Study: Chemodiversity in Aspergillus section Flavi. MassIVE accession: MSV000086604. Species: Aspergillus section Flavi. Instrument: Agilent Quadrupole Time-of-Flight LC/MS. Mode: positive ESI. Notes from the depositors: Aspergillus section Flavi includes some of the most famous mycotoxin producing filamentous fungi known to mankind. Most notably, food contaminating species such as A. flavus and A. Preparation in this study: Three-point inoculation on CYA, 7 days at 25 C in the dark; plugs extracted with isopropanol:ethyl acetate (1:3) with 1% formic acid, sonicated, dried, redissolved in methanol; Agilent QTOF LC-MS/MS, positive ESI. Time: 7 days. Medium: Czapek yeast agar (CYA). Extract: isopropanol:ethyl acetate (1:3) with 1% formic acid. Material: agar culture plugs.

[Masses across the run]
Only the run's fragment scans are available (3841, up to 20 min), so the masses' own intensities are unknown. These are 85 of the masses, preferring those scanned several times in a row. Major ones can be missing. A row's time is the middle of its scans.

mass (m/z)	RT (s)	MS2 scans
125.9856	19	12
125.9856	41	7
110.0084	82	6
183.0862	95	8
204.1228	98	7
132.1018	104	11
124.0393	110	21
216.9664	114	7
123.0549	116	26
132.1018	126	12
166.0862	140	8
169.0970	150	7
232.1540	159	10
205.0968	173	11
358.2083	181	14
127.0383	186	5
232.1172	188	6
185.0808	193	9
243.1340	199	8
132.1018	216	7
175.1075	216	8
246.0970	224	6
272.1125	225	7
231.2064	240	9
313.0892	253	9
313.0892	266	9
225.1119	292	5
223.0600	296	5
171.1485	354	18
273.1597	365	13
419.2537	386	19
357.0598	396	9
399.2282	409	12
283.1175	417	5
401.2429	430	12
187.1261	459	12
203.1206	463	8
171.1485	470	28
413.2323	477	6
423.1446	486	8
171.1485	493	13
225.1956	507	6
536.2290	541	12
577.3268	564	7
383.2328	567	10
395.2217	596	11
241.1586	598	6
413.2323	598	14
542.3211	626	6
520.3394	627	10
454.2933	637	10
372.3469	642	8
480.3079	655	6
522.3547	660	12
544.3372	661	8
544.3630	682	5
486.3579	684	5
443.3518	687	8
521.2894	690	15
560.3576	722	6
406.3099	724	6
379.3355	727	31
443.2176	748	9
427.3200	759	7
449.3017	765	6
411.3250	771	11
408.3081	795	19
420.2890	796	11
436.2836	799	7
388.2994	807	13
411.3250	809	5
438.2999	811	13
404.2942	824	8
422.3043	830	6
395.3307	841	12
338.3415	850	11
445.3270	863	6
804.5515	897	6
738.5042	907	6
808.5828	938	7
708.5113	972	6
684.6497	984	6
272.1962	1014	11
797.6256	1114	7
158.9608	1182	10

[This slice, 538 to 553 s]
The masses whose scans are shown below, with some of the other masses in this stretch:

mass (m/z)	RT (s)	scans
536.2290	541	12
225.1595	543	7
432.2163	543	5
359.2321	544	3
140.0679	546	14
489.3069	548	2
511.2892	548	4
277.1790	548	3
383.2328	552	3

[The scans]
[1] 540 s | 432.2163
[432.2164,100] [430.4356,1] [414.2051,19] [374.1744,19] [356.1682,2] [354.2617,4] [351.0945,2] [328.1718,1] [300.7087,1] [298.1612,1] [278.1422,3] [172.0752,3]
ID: Tentative composition C27H30NO4+. (p = 0.82).
Peak assignments:
  432.2164 = C27H30NO4+ precursor
  414.2051 = C27H28NO3+
  374.1744 = C24H24NO3+
  172.0752 = C11H10NO+

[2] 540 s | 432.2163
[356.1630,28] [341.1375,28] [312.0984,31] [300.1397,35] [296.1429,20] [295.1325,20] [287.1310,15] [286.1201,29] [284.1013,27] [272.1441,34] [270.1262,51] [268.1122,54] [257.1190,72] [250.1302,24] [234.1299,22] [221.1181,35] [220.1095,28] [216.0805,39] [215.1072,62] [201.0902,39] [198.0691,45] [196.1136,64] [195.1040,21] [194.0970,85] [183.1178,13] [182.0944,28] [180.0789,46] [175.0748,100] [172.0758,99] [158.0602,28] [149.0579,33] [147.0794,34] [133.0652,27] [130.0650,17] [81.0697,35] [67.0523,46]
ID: Tentative composition C27H30NO4+. (p = 0.59).
Peak assignments:
  356.1630 = C24H22NO2+
  296.1429 = C22H18N+
  295.1325 = C19H19O3+
  287.1310 = C20H17NO+•
  286.1201 = C17H18O4+•
  270.1262 = C20H16N+
  268.1122 = C20H14N+
  257.1190 = C19H15N+•
  220.1095 = C13H16O3+•
  216.0805 = C16H10N+
  215.1072 = C14H15O2+
  201.0902 = C13H13O2+
  195.1040 = C14H13N+•
  194.0970 = C14H12N+
  175.0748 = C11H11O2+
  172.0758 = C11H10NO+
  158.0602 = C10H8NO+
  147.0794 = C10H11O+
  133.0652 = C9H9O+
  130.0650 = C9H8N+
  81.0697 = C6H9+

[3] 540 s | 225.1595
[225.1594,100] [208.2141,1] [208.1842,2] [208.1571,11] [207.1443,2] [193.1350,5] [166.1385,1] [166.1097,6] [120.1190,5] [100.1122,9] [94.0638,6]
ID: Tentative composition C12H21N2O2+. (p = 0.80).
Possible structures for C12H20N2O2 [M+H]+ (probability):
  0.12 Neoaspergillic acid, CC(C)Cc1ncc(CC(C)C)[n+]([O-])c1O
  0.88 something else
Peak assignments:
  225.1594 = C12H21N2O2+ precursor
  208.1571 = C12H20N2O+•
  166.1097 = C9H14N2O+•
  100.1122 = C6H14N+

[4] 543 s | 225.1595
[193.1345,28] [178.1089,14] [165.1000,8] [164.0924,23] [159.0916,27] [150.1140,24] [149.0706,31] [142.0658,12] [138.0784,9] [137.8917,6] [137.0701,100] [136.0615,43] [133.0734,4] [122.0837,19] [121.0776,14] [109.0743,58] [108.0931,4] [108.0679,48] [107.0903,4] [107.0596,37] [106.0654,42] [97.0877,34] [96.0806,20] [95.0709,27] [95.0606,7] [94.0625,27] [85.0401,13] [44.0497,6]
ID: The ion is C12H21N2O2+. (p = 0.91).
Peak assignments:
  178.1089 = C10H14N2O+•
  159.0916 = C10H11N2+
  150.1140 = C9H14N2+•
  137.0701 = C7H9N2O+
  122.0837 = C7H10N2+•
  108.0679 = C6H8N2+•
  107.0596 = C6H7N2+
  106.0654 = C7H8N+
  96.0806 = C6H10N+
  95.0606 = C5H7N2+
  85.0401 = C3H5N2O+
  44.0497 = C2H6N+

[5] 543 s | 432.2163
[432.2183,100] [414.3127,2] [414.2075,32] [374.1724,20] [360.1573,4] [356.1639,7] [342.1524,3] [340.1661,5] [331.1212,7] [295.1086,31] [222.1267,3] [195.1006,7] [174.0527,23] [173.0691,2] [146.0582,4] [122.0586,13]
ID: Tentative composition C27H30NO4+.

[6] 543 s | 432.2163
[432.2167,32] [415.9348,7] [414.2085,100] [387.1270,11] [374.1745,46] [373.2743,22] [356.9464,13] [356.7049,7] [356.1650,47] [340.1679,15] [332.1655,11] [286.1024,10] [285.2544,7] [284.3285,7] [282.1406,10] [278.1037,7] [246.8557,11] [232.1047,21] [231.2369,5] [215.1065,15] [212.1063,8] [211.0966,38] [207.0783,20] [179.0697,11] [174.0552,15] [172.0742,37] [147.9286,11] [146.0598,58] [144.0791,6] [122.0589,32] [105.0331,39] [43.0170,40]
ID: Tentative composition C27H30NO4+. (p = 0.59).
Peak assignments:
  432.2167 = C27H30NO4+ precursor
  374.1745 = C24H24NO3+
  356.1650 = C24H22NO2+
  340.1679 = C24H22NO+
  215.1065 = C14H15O2+
  212.1063 = C14H14NO+
  211.0966 = C11H15O4+
  179.0697 = C10H11O3+
  174.0552 = C10H8NO2+
  146.0598 = C9H8NO+
  122.0589 = C7H8NO+
  105.0331 = C7H5O+
  43.0170 = C2H3O+

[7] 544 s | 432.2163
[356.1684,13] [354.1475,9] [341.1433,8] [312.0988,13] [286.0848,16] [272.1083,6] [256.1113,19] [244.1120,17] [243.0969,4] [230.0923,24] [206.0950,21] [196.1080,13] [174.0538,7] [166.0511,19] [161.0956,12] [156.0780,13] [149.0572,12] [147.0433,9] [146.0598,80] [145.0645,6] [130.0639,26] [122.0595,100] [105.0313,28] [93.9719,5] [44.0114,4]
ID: Tentative composition C27H30NO4+. This scan alone may not settle the call. (p = 0.81).
Peak assignments:
  354.1475 = C24H20NO2+
  286.0848 = C19H12NO2+
  256.1113 = C19H14N+
  244.1120 = C18H14N+
  196.1080 = C11H16O3+•
  174.0538 = C10H8NO2+
  161.0956 = C11H13O+
  147.0433 = C9H7O2+
  146.0598 = C9H8NO+
  145.0645 = C10H9O+
  130.0639 = C9H8N+
  122.0595 = C7H8NO+

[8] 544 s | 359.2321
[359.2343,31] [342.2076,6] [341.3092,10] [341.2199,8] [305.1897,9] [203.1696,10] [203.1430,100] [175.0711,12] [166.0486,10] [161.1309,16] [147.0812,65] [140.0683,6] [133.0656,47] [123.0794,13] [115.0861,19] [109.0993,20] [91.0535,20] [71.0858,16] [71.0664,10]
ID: Tentative composition C21H31N2O3+. (p = 0.61).
Peak assignments:
  359.2343 = C21H31N2O3+ precursor
  203.1430 = C14H19O+
  166.0486 = C8H8NO3+
  147.0812 = C10H11O+
  123.0794 = C8H11O+
  115.0861 = C5H11N2O+
  91.0535 = C7H7+
  71.0858 = C5H11+

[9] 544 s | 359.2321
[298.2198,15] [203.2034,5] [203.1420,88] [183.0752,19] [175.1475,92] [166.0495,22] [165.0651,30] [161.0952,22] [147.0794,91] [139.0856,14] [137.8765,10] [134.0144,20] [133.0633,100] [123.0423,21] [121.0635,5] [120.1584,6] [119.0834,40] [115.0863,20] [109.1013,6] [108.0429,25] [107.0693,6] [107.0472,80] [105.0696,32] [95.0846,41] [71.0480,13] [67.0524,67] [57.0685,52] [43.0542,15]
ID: Fragments with one fitting formula: 115.0863 C5H11N2O+, 109.1013 C8H13+, 105.0696 C8H9+, 43.0542 C3H7+. Formula: undetermined. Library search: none.

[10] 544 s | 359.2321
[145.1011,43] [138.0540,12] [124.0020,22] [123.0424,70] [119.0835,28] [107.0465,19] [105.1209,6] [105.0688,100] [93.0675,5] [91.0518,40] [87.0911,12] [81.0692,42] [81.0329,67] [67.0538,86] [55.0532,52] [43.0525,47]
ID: Fragments with one fitting formula: 145.1011 C11H13+, 87.0911 C4H11N2+, 81.0692 C6H9+, 67.0538 C5H7+. Formula: undetermined. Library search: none.

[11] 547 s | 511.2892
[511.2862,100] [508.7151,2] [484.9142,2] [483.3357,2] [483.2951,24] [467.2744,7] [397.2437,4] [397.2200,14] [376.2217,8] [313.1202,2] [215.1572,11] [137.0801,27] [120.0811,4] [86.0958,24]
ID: Tentative composition C26H40N4NaO5+. This ion alone may not settle the call. (p = 0.83).
Peak assignments:
  511.2862 = C26H40N4NaO5+ precursor
  483.2951 = C25H40N4NaO4+
  467.2744 = C25H38N3NaO4+•
  397.2437 = C19H33N4O5+
  397.2200 = C20H30N4NaO3+
  376.2217 = C20H30N3O4+
  120.0811 = C8H10N+
  86.0958 = C5H12N+

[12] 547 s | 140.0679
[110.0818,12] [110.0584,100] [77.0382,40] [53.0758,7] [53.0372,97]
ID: Tentative composition C5H11NNaO2+. This scan alone may not settle the call.

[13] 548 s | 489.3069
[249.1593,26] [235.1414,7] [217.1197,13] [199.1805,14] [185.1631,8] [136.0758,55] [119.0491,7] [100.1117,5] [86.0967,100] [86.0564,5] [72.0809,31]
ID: Tentative composition C26H41N4O5+. (p = 0.85).
Peak assignments:
  249.1593 = C14H21N2O2+
  217.1197 = C12H15N3O+•
  199.1805 = C11H23N2O+
  136.0758 = C8H10NO+
  119.0491 = C8H7O+
  100.1117 = C6H14N+
  86.0967 = C5H12N+
  72.0809 = C4H10N+

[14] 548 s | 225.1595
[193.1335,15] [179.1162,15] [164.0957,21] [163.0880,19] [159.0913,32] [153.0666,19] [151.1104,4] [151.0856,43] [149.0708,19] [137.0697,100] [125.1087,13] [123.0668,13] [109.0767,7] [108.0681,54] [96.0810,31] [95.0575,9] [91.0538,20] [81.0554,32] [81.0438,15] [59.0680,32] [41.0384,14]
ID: Tentative composition C12H21N2O2+.

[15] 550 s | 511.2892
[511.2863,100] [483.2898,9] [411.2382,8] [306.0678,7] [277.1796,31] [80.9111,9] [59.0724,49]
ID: Tentative composition C26H40N4NaO5+. This ion alone may not settle the call. (p = 0.83).
Peak assignments:
  511.2863 = C26H40N4NaO5+ precursor
  411.2382 = C23H31N4O3+
  277.1796 = C17H25O3+

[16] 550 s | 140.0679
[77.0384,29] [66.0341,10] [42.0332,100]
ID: C5H11NNaO2+; most likely C5H11NO2 as [M+Na]+. No structure assigned. This scan alone may not settle the call. (p = 0.71).
Peak assignments:
  66.0341 = C4H4N+
  42.0332 = C2H4N+

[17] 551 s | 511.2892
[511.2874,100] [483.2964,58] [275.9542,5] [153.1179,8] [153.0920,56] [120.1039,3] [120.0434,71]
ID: Tentative composition C26H40N4NaO5+. This ion alone may not settle the call.

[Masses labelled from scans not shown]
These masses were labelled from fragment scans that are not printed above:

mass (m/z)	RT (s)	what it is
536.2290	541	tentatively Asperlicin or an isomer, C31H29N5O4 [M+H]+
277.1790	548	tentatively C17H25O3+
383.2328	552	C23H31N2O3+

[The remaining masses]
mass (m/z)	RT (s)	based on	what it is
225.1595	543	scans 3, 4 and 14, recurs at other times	tentatively C12H21N2O2+ (perhaps background, or a peak's tail)
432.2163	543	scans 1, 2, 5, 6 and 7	tentatively C27H30NO4+
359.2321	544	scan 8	tentatively C21H31N2O3+
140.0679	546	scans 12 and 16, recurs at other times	probably C5H11NO2 [M+Na]+ (perhaps background, or a peak's tail)
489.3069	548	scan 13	tentatively C26H41N4O5+
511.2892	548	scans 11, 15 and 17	tentatively C26H40N4NaO5+